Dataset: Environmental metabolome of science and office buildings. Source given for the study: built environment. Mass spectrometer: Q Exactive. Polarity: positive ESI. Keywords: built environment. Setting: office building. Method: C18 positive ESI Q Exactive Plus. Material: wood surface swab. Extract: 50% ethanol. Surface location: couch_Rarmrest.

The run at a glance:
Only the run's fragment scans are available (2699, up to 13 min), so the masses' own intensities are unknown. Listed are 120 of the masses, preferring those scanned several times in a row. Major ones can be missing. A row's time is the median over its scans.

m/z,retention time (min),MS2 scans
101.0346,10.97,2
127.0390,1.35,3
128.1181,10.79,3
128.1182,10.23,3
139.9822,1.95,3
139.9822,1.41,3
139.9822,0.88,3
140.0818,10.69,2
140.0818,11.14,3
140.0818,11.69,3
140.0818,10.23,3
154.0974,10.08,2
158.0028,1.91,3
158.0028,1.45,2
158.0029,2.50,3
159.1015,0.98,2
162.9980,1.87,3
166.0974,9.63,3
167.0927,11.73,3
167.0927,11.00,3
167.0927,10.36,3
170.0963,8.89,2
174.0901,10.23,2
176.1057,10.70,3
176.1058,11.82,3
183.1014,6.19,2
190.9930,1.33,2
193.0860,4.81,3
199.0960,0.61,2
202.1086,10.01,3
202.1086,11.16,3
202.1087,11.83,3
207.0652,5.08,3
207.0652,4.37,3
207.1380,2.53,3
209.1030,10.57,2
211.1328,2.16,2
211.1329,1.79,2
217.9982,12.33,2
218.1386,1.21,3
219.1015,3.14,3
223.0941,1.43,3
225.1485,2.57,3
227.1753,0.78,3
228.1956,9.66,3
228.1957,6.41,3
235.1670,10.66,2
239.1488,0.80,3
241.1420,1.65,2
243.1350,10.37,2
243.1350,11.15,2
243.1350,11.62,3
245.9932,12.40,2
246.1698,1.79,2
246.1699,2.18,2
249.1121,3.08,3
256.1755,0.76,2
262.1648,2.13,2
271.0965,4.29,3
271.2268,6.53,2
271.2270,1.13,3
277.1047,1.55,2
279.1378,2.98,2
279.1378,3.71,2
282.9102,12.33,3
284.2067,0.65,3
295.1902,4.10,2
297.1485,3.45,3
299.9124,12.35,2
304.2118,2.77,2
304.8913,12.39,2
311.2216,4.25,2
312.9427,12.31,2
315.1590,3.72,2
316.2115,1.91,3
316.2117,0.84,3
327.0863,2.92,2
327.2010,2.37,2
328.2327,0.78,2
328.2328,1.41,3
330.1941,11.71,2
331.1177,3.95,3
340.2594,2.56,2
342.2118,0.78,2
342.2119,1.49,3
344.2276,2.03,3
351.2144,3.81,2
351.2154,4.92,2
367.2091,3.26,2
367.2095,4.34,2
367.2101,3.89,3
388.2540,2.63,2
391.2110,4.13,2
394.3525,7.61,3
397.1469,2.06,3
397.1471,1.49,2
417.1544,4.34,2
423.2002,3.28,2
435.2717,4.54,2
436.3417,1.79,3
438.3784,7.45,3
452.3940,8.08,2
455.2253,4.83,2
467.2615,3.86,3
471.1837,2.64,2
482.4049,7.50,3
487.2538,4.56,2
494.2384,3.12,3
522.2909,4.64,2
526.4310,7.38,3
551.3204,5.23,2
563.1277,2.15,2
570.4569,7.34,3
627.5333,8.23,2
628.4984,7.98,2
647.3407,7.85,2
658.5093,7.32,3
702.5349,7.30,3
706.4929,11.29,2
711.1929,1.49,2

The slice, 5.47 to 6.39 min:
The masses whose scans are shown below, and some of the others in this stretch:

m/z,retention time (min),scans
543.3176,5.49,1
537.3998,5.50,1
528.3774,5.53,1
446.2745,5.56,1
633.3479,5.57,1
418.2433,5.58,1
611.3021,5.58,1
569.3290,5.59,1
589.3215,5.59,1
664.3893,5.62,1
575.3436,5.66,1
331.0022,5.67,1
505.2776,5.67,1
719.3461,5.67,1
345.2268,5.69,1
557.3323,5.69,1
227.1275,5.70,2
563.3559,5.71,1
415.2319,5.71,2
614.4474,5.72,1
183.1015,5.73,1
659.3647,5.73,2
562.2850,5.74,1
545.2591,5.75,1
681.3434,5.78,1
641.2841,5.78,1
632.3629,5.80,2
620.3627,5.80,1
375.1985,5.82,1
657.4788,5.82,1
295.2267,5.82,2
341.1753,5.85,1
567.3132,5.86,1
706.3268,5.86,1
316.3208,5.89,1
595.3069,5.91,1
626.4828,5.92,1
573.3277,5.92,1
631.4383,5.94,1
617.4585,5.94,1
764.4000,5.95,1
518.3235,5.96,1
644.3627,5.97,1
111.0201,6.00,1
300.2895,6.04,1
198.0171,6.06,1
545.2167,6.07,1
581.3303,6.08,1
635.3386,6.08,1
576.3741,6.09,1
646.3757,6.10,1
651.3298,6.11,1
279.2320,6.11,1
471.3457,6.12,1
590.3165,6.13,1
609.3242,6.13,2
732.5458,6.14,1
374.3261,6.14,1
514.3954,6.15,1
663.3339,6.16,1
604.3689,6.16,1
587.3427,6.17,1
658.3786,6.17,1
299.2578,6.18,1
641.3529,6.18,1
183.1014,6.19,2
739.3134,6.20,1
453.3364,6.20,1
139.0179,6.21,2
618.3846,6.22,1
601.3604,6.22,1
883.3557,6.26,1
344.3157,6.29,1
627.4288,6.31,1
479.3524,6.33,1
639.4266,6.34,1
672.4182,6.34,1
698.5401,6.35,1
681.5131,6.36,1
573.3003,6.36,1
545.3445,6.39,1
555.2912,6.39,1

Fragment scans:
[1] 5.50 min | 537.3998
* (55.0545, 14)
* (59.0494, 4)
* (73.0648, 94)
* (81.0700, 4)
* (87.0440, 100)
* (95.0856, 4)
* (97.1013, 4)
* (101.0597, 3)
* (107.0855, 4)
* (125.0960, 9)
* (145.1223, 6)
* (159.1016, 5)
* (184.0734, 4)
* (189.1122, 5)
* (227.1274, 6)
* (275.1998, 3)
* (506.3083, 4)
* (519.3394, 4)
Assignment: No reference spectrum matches. Ranked ion formulas (unconfirmed): C28H57O9+ 0.81. If right, neutral C28H56O9, [M+H]+. Under C28H57O9+: assigned ions: 227.1274 C12H19O4+, 189.1122 C9H17O4+, 159.1016 C8H15O3+, 145.1223 C8H17O2+, 125.0960 C8H13O+, 107.0855 C8H11+, 95.0856 C7H11+, 87.0440 C4H7O2+, 73.0648 C4H9O+, 55.0545 C4H7+.

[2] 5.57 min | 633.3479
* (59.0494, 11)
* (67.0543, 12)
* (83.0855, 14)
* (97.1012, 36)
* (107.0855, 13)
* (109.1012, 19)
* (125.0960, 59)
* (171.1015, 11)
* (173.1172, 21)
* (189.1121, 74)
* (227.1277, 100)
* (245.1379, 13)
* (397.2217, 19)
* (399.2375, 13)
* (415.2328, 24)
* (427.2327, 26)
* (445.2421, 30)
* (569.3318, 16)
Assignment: Ion formula probably C31H53O13+. Another ion of the same compound would help confirm this. Confidence 0.86.
Peaks:
  59.0494: C3H7O+
  67.0543: C5H7+
  83.0855: C6H11+
  97.1012: C7H13+
  107.0855: C8H11+
  109.1012: C8H13+
  125.0960: C8H13O+
  171.1015: C9H15O3+
  173.1172: C9H17O3+
  189.1121: C9H17O4+
  227.1277: C12H19O4+
  245.1379: C12H21O5+
  397.2217: C21H33O7+
  399.2375: C21H35O7+
  415.2328: C21H35O8+
  427.2327: C22H35O8+
  445.2421: C22H37O9+
  569.3318: C30H49O10+ loss of CH2O2 + H2O

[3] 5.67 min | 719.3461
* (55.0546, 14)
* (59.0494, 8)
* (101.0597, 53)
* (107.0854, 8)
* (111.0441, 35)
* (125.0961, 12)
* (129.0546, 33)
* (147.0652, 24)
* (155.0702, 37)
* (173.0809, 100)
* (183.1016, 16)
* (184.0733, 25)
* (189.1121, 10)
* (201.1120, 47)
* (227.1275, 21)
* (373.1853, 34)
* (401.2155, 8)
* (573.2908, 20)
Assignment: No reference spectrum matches. Ranked ion formulas (unconfirmed): C34H55O16+ 0.25. Low-mass fragments fit 173.0809 C8H13O4+, 155.0702 C8H11O3+, 147.0652 C6H11O4+, 129.0546 C6H9O3+, 125.0961 C8H13O+, 111.0441 C6H7O2+, 107.0854 C8H11+, 101.0597 C5H9O2+, 59.0494 C3H7O+, 55.0546 C4H7+.

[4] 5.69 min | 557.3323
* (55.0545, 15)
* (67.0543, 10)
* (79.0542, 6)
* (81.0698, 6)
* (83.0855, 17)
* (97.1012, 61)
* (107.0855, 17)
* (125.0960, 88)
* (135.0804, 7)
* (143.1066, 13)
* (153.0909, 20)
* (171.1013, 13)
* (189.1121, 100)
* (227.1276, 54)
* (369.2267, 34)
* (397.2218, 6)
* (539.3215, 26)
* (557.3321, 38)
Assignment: Composition C29H49O10+; not identified further. Confidence 0.91.
Peaks:
  55.0545: C4H7+
  67.0543: C5H7+
  79.0542: C6H7+
  81.0698: C6H9+
  83.0855: C6H11+
  97.1012: C7H13+
  107.0855: C8H11+
  125.0960: C8H13O+
  135.0804: C9H11O+
  143.1066: C8H15O2+
  153.0909: C9H13O2+
  171.1013: C9H15O3+
  189.1121: C9H17O4+
  227.1276: C12H19O4+
  369.2267: C20H33O6+
  397.2218: C21H33O7+
  539.3215: C29H47O9+ loss of H2O
  557.3321: C29H49O10+ (precursor)

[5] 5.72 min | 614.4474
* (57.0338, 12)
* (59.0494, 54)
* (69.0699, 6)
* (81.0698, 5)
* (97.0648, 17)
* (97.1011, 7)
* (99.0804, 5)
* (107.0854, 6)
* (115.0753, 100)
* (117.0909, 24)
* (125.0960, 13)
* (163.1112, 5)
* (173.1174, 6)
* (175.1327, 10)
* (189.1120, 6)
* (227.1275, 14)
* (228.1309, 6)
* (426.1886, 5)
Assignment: Likely formula C30H60O11 ([M+NH4]+, ion C30H64NO11+). Confidence 0.93.
Peaks:
  57.0338: C3H5O+
  59.0494: C3H7O+
  69.0699: C5H9+
  81.0698: C6H9+
  97.0648: C6H9O+
  97.1011: C7H13+
  99.0804: C6H11O+
  107.0854: C8H11+
  115.0753: C6H11O2+
  117.0909: C6H13O2+
  125.0960: C8H13O+
  163.1112: C11H15O+
  173.1174: C9H17O3+
  175.1327: C9H19O3+
  189.1120: C9H17O4+
  227.1275: C12H19O4+
Structure candidates for C30H60O11 [M+NH4]+, most likely first:
  CC(O)COC(C)COC(C)COC(C)COC(C)COC(C)COC(C)COC(C)COC(C)COCC1CO1 (in silico) 10%
  not listed 90%

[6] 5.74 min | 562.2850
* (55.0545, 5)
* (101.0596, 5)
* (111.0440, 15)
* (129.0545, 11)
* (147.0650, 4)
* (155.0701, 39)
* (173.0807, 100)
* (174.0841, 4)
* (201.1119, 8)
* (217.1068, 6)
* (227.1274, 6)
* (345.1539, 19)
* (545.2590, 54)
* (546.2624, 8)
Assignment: Likely formula C26H40O12 ([M+NH4]+, ion C26H44NO12+). Confidence 0.77.
Peaks:
  55.0545: C4H7+
  101.0596: C5H9O2+
  111.0440: C6H7O2+
  129.0545: C6H9O3+
  155.0701: C8H11O3+
  173.0807: C8H13O4+
  201.1119: C10H17O4+
  217.1068: C10H17O5+
  227.1274: C12H19O4+
  345.1539: C16H25O8+
  545.2590: C26H41O12+ loss of NH3

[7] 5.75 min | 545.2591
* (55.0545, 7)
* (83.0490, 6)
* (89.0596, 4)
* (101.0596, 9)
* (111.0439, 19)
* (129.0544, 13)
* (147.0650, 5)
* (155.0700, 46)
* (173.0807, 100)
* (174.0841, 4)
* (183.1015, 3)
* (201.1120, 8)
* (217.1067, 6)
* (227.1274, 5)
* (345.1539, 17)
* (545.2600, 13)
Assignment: Appears at about the same time as scan 6, and the two masses fit one molecule, C26H40O12, as [M+NH4]+ there and [M+H]+ here. So this ion is probably C26H41O12+.
Peaks:
  55.0545: C4H7+
  83.0490: C5H7O+
  89.0596: C4H9O2+
  101.0596: C5H9O2+
  111.0439: C6H7O2+
  129.0544: C6H9O3+
  147.0650: C6H11O4+
  155.0700: C8H11O3+
  173.0807: C8H13O4+
  201.1120: C10H17O4+
  217.1067: C10H17O5+
  227.1274: C12H19O4+
  345.1539: C16H25O8+
  545.2600: C26H41O12+ (precursor)

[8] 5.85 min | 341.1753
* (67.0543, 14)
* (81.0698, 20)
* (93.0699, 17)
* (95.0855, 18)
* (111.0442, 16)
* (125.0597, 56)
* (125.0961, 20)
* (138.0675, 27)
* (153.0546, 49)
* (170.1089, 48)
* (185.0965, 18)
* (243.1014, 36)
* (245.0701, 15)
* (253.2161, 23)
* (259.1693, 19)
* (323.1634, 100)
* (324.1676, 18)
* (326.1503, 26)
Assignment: Composition C21H25O4+; not identified further. Confidence 1.00.
Peaks:
  67.0543: C5H7+
  81.0698: C6H9+
  93.0699: C7H9+
  95.0855: C7H11+
  111.0442: C6H7O2+
  125.0597: C7H9O2+
  125.0961: C8H13O+
  138.0675: C8H10O2+•
  153.0546: C8H9O3+
  170.1089: C13H14+•
  185.0965: C13H13O+
  243.1014: C15H15O3+ loss of C6H10O
  259.1693: C17H23O2+ loss of C4H2O2
  323.1634: C21H23O3+ loss of H2O
  326.1503: C20H22O4+•

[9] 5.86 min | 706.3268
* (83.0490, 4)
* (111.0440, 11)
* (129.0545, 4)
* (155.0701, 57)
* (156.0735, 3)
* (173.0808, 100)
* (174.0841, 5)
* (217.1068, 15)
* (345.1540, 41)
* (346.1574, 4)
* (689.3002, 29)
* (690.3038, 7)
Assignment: Likely formula C32H48O16 ([M+NH4]+, ion C32H52NO16+). A better scan would help confirm this. Confidence 0.88.
Peaks:
  111.0440: C6H7O2+
  129.0545: C6H9O3+
  155.0701: C8H11O3+
  173.0808: C8H13O4+
  217.1068: C10H17O5+
  345.1540: C16H25O8+
  689.3002: C32H49O16+ loss of NH3
Structure candidates for C32H48O16 [M+NH4]+, most likely first:
  O=C1CCCCC(=O)OCCOC(=O)CCCCC(=O)OCCOC(=O)CCCCC(=O)OCCOC(=O)CCCCC(=O)OCCO1 (in silico) 13%
  CC1CC(=O)OC(C)CC(=O)OC(C)CC(=O)OC(C)CC(=O)OC(C)CC(=O)OC(C)CC(=O)OC(C)CC(=O)OC(C)CC(=O)O1 3%
  not listed 84%

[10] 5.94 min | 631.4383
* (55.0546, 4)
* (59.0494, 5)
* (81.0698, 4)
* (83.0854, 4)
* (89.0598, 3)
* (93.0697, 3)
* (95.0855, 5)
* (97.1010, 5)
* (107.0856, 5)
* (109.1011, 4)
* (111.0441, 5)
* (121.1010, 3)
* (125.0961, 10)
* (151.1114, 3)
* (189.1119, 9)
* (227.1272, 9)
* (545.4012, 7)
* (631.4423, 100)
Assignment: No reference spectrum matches. No formula scored well. Low-mass fragments fit 151.1114 C10H15O+, 125.0961 C8H13O+, 121.1010 C9H13+, 111.0441 C6H7O2+, 109.1011 C8H13+, 107.0856 C8H11+, 97.1010 C7H13+, 95.0855 C7H11+, 93.0697 C7H9+, 89.0598 C4H9O2+, 83.0854 C6H11+, 81.0698 C6H9+, 59.0494 C3H7O+, 55.0546 C4H7+. Often a marker: 89.0598 (polyethylene glycol unit); isomers are possible.

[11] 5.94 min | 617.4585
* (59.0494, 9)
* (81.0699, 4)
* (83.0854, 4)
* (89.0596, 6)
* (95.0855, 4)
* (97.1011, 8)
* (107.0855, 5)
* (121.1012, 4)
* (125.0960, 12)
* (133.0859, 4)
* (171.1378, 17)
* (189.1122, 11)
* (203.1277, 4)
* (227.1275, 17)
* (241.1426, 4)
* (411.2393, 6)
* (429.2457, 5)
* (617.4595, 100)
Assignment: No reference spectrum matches. No formula scored well. Low-mass fragments fit 171.1378 C10H19O2+, 133.0859 C6H13O3+, 125.0960 C8H13O+, 121.1012 C9H13+, 107.0855 C8H11+, 97.1011 C7H13+, 95.0855 C7H11+, 89.0596 C4H9O2+, 83.0854 C6H11+, 81.0699 C6H9+, 59.0494 C3H7O+. Often a marker: 133.0859 (polyethylene glycol unit), 89.0596 (polyethylene glycol unit); isomers are possible.

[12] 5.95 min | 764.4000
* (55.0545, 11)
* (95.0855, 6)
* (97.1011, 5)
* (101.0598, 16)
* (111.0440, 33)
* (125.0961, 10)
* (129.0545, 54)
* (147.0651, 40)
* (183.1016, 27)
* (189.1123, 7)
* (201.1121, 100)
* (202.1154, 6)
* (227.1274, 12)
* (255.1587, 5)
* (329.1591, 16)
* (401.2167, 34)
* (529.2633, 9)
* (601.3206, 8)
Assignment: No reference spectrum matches. No formula scored well. Low-mass fragments fit 147.0651 C6H11O4+, 129.0545 C6H9O3+, 125.0961 C8H13O+, 111.0440 C6H7O2+, 101.0598 C5H9O2+, 97.1011 C7H13+, 95.0855 C7H11+, 55.0545 C4H7+.

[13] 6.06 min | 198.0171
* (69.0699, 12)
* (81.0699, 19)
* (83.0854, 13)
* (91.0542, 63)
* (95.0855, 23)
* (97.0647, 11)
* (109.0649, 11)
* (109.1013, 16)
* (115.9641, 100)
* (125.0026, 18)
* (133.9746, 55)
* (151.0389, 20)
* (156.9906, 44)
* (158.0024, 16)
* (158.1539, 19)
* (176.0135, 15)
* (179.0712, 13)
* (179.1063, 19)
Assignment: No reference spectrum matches. No formula scored well.

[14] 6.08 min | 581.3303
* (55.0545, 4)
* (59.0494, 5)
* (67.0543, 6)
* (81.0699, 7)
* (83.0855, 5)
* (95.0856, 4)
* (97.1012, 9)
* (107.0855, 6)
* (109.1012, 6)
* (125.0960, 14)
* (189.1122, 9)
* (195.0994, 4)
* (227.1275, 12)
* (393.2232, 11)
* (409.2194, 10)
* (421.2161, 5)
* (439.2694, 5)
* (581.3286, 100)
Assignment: Ion formula probably C29H50NaO10+.
Peaks:
  55.0545: C4H7+
  59.0494: C3H7O+
  67.0543: C5H7+
  81.0699: C6H9+
  83.0855: C6H11+
  95.0856: C7H11+
  97.1012: C7H13+
  107.0855: C8H11+
  109.1012: C8H13+
  125.0960: C8H13O+
  189.1122: C9H17O4+
  195.0994: C9H16NaO3+
  227.1275: C12H19O4+
  409.2194: C20H34NaO7+
  439.2694: C24H39O7+
  581.3286: C29H50NaO10+ (precursor)

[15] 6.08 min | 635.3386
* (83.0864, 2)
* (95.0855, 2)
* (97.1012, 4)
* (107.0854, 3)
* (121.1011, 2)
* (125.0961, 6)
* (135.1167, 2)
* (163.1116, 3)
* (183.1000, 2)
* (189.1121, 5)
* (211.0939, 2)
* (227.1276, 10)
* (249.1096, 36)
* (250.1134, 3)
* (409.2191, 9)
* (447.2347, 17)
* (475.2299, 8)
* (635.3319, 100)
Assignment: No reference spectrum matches. No formula scored well. Low-mass fragments fit 163.1116 C11H15O+, 135.1167 C10H15+, 125.0961 C8H13O+, 121.1011 C9H13+, 107.0854 C8H11+, 97.1012 C7H13+, 95.0855 C7H11+.

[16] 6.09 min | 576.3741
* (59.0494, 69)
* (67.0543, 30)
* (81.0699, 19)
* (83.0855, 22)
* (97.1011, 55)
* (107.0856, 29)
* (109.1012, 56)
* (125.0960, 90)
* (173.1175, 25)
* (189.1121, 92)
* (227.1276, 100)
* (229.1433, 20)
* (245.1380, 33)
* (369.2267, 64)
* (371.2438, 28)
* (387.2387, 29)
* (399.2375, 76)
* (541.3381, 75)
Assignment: Ion formula probably C29H54NO10+.
Peaks:
  59.0494: C3H7O+
  67.0543: C5H7+
  81.0699: C6H9+
  83.0855: C6H11+
  97.1011: C7H13+
  107.0856: C8H11+
  109.1012: C8H13+
  125.0960: C8H13O+
  173.1175: C9H17O3+
  189.1121: C9H17O4+
  227.1276: C12H19O4+
  229.1433: C12H21O4+
  245.1380: C12H21O5+
  369.2267: C20H33O6+
  371.2438: C20H35O6+
  387.2387: C20H35O7+
  399.2375: C21H35O7+
  541.3381: C29H49O9+ loss of H2O + NH3

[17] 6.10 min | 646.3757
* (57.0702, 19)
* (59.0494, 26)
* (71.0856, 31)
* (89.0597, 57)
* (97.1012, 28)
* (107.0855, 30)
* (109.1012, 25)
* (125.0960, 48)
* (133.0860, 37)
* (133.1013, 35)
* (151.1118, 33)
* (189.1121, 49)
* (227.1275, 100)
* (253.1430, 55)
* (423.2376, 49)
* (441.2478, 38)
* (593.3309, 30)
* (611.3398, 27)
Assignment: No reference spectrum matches. No formula scored well. Precursor loses H2O + NH3 to 611.3398. Low-mass fragments fit 151.1118 C10H15O+, 133.1013 C10H13+, 133.0860 C6H13O3+, 125.0960 C8H13O+, 109.1012 C8H13+, 107.0855 C8H11+, 97.1012 C7H13+, 89.0597 C4H9O2+, 71.0856 C5H11+, 59.0494 C3H7O+, 57.0702 C4H9+. Often a marker: 133.0860 (polyethylene glycol unit), 89.0597 (polyethylene glycol unit); isomers are possible.

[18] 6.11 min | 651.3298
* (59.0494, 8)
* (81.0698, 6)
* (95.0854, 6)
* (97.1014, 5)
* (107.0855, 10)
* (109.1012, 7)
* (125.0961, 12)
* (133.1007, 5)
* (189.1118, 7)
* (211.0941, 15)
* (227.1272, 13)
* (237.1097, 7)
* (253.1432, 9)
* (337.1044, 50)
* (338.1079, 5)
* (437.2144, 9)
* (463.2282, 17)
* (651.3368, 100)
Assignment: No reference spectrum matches. No formula scored well. Low-mass fragments fit 133.1007 C10H13+, 125.0961 C8H13O+, 109.1012 C8H13+, 107.0855 C8H11+, 97.1014 C7H13+, 95.0854 C7H11+, 81.0698 C6H9+, 59.0494 C3H7O+.

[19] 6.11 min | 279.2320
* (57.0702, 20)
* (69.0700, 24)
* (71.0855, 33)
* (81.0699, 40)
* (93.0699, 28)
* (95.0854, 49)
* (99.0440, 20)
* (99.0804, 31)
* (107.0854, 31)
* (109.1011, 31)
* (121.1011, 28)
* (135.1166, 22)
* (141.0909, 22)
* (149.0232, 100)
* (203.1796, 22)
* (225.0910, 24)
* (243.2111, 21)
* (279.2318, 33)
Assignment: Composition C18H31O2+; not identified further. Confidence 0.99.
Peaks:
  57.0702: C4H9+
  69.0700: C5H9+
  71.0855: C5H11+
  81.0699: C6H9+
  93.0699: C7H9+
  95.0854: C7H11+
  99.0440: C5H7O2+
  99.0804: C6H11O+
  107.0854: C8H11+
  109.1011: C8H13+
  121.1011: C9H13+
  135.1166: C10H15+
  141.0909: C8H13O2+
  203.1796: C15H23+ loss of C3H8O2
  243.2111: C18H27+ loss of 2 H2O
  279.2318: C18H31O2+ (precursor)

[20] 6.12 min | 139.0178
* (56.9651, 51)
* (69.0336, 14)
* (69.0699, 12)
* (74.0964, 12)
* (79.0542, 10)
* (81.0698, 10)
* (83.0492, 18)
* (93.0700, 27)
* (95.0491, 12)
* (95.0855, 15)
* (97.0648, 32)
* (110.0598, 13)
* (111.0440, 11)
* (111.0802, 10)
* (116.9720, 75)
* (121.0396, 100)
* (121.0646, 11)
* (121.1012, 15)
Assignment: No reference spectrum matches. No formula scored well.

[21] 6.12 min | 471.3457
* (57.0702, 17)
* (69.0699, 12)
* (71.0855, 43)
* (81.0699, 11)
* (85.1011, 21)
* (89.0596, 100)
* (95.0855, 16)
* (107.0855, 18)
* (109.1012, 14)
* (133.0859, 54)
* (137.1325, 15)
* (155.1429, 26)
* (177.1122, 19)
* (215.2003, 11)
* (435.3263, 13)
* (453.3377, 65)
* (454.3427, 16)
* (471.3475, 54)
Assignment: Ion formula probably C30H47O4+. Confidence 0.56.
Peaks:
  57.0702: C4H9+
  69.0699: C5H9+
  71.0855: C5H11+
  81.0699: C6H9+
  85.1011: C6H13+
  95.0855: C7H11+
  107.0855: C8H11+
  109.1012: C8H13+
  137.1325: C10H17+
  155.1429: C10H19O+
  215.2003: C13H27O2+
  435.3263: C30H43O2+ loss of 2 H2O
  453.3377: C30H45O3+ loss of H2O
  471.3475: C30H47O4+ (precursor)

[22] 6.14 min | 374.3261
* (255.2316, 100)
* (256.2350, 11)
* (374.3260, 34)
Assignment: Tentatively bis(2-hydroxyethyl)-methyl-(2-tetradecanoyloxyethyl)azanium, CCCCCCCCCCCCCC(=O)OCC[N+](C)(CCO)CCO or a related isomer (C21H44NO4, [M]+). Confidence 0.60.
Peaks:
  255.2316: C16H31O2+
  374.3260: C21H44NO4+ (precursor)

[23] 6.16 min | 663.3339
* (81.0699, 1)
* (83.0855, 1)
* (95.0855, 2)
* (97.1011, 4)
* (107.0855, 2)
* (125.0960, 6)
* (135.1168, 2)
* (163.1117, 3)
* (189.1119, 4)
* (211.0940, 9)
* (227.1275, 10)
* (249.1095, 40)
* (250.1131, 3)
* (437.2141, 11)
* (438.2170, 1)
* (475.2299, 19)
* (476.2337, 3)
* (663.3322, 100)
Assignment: Ion formula probably C33H52NaO12+. Another ion of the same compound would help confirm this. Confidence 0.79.
Peaks:
  95.0855: C7H11+
  97.1011: C7H13+
  107.0855: C8H11+
  125.0960: C8H13O+
  135.1168: C10H15+
  163.1117: C11H15O+
  189.1119: C9H17O4+
  211.0940: C9H16NaO4+
  227.1275: C12H19O4+
  249.1095: C12H18NaO4+
  437.2141: C21H34NaO8+
  475.2299: C24H36NaO8+
  663.3322: C33H52NaO12+ (precursor)

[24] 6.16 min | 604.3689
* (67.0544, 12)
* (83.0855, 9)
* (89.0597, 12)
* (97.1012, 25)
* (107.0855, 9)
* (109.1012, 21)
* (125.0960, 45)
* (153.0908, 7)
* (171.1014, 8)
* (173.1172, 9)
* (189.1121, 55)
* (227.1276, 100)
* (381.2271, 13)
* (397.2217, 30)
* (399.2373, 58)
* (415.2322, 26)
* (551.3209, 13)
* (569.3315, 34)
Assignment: Ion formula probably C30H54NO11+.
Peaks:
  67.0544: C5H7+
  83.0855: C6H11+
  89.0597: C4H9O2+
  97.1012: C7H13+
  107.0855: C8H11+
  109.1012: C8H13+
  125.0960: C8H13O+
  153.0908: C9H13O2+
  171.1014: C9H15O3+
  173.1172: C9H17O3+
  189.1121: C9H17O4+
  227.1276: C12H19O4+
  381.2271: C21H33O6+
  397.2217: C21H33O7+
  399.2373: C21H35O7+
  415.2322: C21H35O8+
  551.3209: C30H47O9+ loss of 2 H2O + NH3
  569.3315: C30H49O10+ loss of H2O + NH3

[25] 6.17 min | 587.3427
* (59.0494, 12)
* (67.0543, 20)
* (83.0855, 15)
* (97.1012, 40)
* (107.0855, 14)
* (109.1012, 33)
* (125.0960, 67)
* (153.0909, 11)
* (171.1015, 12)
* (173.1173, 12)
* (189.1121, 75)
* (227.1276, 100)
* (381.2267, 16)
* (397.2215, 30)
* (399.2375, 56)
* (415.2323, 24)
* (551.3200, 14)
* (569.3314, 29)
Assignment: Ion formula probably C30H51O11+. Confidence 0.62.
Peaks:
  59.0494: C3H7O+
  67.0543: C5H7+
  83.0855: C6H11+
  97.1012: C7H13+
  107.0855: C8H11+
  109.1012: C8H13+
  125.0960: C8H13O+
  153.0909: C9H13O2+
  171.1015: C9H15O3+
  173.1173: C9H17O3+
  189.1121: C9H17O4+
  227.1276: C12H19O4+
  381.2267: C21H33O6+
  397.2215: C21H33O7+
  399.2375: C21H35O7+
  415.2323: C21H35O8+
  551.3200: C30H47O9+ loss of 2 H2O
  569.3314: C30H49O10+ loss of H2O

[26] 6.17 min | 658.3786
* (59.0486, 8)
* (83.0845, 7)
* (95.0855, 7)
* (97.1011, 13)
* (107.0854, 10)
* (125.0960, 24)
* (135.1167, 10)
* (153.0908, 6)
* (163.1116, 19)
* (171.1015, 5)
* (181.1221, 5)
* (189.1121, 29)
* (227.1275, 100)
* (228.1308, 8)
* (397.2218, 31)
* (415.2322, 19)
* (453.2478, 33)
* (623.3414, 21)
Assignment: Ion formula probably C33H56NO12+. Another ion of the same compound would help confirm this. Confidence 0.58.
Peaks:
  59.0486: C3H7O+
  83.0845: C6H11+
  95.0855: C7H11+
  97.1011: C7H13+
  107.0854: C8H11+
  125.0960: C8H13O+
  135.1167: C10H15+
  153.0908: C9H13O2+
  163.1116: C11H15O+
  171.1015: C9H15O3+
  181.1221: C11H17O2+
  189.1121: C9H17O4+
  227.1275: C12H19O4+
  397.2218: C21H33O7+
  415.2322: C21H35O8+
  453.2478: C24H37O8+
  623.3414: C33H51O11+ loss of H2O + NH3

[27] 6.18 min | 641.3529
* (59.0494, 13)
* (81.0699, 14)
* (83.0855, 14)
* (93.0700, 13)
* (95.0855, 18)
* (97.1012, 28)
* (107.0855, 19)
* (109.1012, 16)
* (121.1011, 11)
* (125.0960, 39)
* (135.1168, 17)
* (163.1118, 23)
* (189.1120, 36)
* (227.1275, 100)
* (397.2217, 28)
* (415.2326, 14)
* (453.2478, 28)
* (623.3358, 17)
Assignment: Ion formula probably C31H54NaO12+. Another ion of the same compound would help confirm this. Confidence 0.74.
Peaks:
  59.0494: C3H7O+
  81.0699: C6H9+
  83.0855: C6H11+
  93.0700: C7H9+
  95.0855: C7H11+
  97.1012: C7H13+
  107.0855: C8H11+
  109.1012: C8H13+
  121.1011: C9H13+
  125.0960: C8H13O+
  135.1168: C10H15+
  163.1118: C11H15O+
  189.1120: C9H17O4+
  227.1275: C12H19O4+
  397.2217: C21H33O7+
  415.2326: C21H35O8+
  453.2478: C24H37O8+

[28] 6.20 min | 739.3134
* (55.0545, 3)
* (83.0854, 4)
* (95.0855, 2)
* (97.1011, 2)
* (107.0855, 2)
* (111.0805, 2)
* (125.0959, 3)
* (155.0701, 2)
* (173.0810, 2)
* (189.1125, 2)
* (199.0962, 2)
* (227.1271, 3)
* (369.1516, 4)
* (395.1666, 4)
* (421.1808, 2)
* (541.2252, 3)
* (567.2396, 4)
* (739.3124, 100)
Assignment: Ion formula probably C34H52NaO16+. Another ion of the same compound would help confirm this. Confidence 0.79.
Peaks:
  55.0545: C4H7+
  83.0854: C6H11+
  95.0855: C7H11+
  97.1011: C7H13+
  107.0855: C8H11+
  111.0805: C7H11O+
  125.0959: C8H13O+
  155.0701: C8H11O3+
  173.0810: C8H13O4+
  189.1125: C9H17O4+
  199.0962: C10H15O4+
  227.1271: C12H19O4+
  369.1516: C16H26NaO8+
  395.1666: C18H28NaO8+
  541.2252: C24H38NaO12+
  567.2396: C26H40NaO12+
  739.3124: C34H52NaO16+ (precursor)

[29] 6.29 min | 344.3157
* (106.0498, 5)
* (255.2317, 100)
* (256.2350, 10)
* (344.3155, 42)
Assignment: Likely formula C20H42NO3 ([M]+, ion C20H42NO3+). Confidence 0.74.
Peaks:
  106.0498: C3H8NO3+
  255.2317: C16H31O2+ loss of C4H11NO
  344.3155: C20H42NO3+ (precursor)
Structure candidates for C20H42NO3 [M]+, most likely first:
  CCCCCCCCCCCCCC(=O)OCC[N+](C)(C)CCO (in silico) 13%
  not listed 87%

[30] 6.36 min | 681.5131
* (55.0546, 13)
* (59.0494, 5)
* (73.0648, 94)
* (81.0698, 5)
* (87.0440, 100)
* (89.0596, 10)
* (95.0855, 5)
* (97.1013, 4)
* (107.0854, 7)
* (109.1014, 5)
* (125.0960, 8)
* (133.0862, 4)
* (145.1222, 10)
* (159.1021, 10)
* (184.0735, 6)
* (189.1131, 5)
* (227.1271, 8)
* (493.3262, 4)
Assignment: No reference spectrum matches. Ranked ion formulas (unconfirmed): C36H73O11+ 0.09. Low-mass fragments fit 145.1222 C8H17O2+, 125.0960 C8H13O+, 107.0854 C8H11+, 89.0596 C4H9O2+, 87.0440 C4H7O2+, 81.0698 C6H9+, 73.0648 C4H9O+, 59.0494 C3H7O+, 55.0546 C4H7+.

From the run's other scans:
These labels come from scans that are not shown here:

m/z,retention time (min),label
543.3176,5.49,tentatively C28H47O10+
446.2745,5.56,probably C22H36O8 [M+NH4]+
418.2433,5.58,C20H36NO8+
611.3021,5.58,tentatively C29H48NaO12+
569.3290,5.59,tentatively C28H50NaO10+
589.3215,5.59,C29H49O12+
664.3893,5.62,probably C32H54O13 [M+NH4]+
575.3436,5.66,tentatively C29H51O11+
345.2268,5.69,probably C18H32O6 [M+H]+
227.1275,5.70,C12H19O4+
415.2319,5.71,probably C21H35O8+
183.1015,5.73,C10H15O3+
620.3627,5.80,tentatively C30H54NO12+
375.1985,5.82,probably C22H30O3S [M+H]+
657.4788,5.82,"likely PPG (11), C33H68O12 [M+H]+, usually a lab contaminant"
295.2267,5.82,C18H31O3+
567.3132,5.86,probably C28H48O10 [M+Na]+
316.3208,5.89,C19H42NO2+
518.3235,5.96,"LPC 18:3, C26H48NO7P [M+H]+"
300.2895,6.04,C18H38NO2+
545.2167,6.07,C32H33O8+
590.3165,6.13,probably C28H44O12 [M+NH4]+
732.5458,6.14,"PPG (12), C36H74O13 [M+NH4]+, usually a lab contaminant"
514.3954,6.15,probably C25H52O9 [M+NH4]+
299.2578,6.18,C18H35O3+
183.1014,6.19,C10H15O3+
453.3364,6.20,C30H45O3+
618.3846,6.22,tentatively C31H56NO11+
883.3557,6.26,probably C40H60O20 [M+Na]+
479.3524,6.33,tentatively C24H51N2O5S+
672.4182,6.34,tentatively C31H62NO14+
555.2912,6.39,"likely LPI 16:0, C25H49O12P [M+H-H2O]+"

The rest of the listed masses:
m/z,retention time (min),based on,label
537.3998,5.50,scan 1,unassigned
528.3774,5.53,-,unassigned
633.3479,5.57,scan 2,tentatively C31H53O13+
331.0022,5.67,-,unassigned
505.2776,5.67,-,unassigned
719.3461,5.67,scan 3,unassigned
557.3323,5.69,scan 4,C29H49O10+
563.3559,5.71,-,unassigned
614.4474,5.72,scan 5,probably C30H60O11 [M+NH4]+
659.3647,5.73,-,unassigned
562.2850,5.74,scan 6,probably C26H40O12 [M+NH4]+
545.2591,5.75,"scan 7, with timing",probably [M+H]+ of the molecule that gives 562.2850 (C26H40O12)
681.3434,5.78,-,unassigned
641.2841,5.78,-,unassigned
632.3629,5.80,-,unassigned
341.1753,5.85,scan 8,C21H25O4+
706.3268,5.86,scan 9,probably C32H48O16 [M+NH4]+
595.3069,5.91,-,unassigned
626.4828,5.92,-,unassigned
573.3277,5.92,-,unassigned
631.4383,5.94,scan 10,unassigned
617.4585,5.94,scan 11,unassigned
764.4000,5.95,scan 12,unassigned
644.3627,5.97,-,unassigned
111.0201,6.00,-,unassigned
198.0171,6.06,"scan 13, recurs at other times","unassigned (perhaps background, or a peak's tail)"
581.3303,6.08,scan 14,tentatively C29H50NaO10+
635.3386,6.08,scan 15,unassigned
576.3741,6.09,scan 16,tentatively C29H54NO10+
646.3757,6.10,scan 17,unassigned
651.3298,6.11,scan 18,unassigned
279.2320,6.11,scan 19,C18H31O2+
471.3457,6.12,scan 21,tentatively C30H47O4+
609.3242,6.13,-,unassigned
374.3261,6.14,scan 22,"tentatively bis(2-hydroxyethyl)-methyl-(2-tetradecanoyloxyethyl)azanium or an isomer, C21H44NO4 [M]+, usually a lab contaminant"
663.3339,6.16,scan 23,tentatively C33H52NaO12+
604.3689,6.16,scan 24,tentatively C30H54NO11+
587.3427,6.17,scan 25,tentatively C30H51O11+
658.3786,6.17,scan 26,tentatively C33H56NO12+
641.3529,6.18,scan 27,tentatively C31H54NaO12+
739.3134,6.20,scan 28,tentatively C34H52NaO16+
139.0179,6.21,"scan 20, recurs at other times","unassigned (perhaps background, or a peak's tail)"
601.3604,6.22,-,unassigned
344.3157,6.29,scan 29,probably C20H42NO3 [M]+
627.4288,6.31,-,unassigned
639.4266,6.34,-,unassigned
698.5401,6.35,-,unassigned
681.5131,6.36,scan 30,unassigned
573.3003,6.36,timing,probably [M+H]+ of the molecule that gives 555.2912 (likely LPI 16:0)
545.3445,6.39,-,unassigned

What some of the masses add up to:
- At 5.74 min, 2 masses probably come from one molecule, C26H40O12: 562.2850 [M+NH4]+ and 545.2591 [M+H]+.
- At 6.39 min, 2 masses probably come from one molecule, likely LPI 16:0 (C25H49O12P): 555.2912 [M+H-H2O]+ and 573.3003 [M+H]+.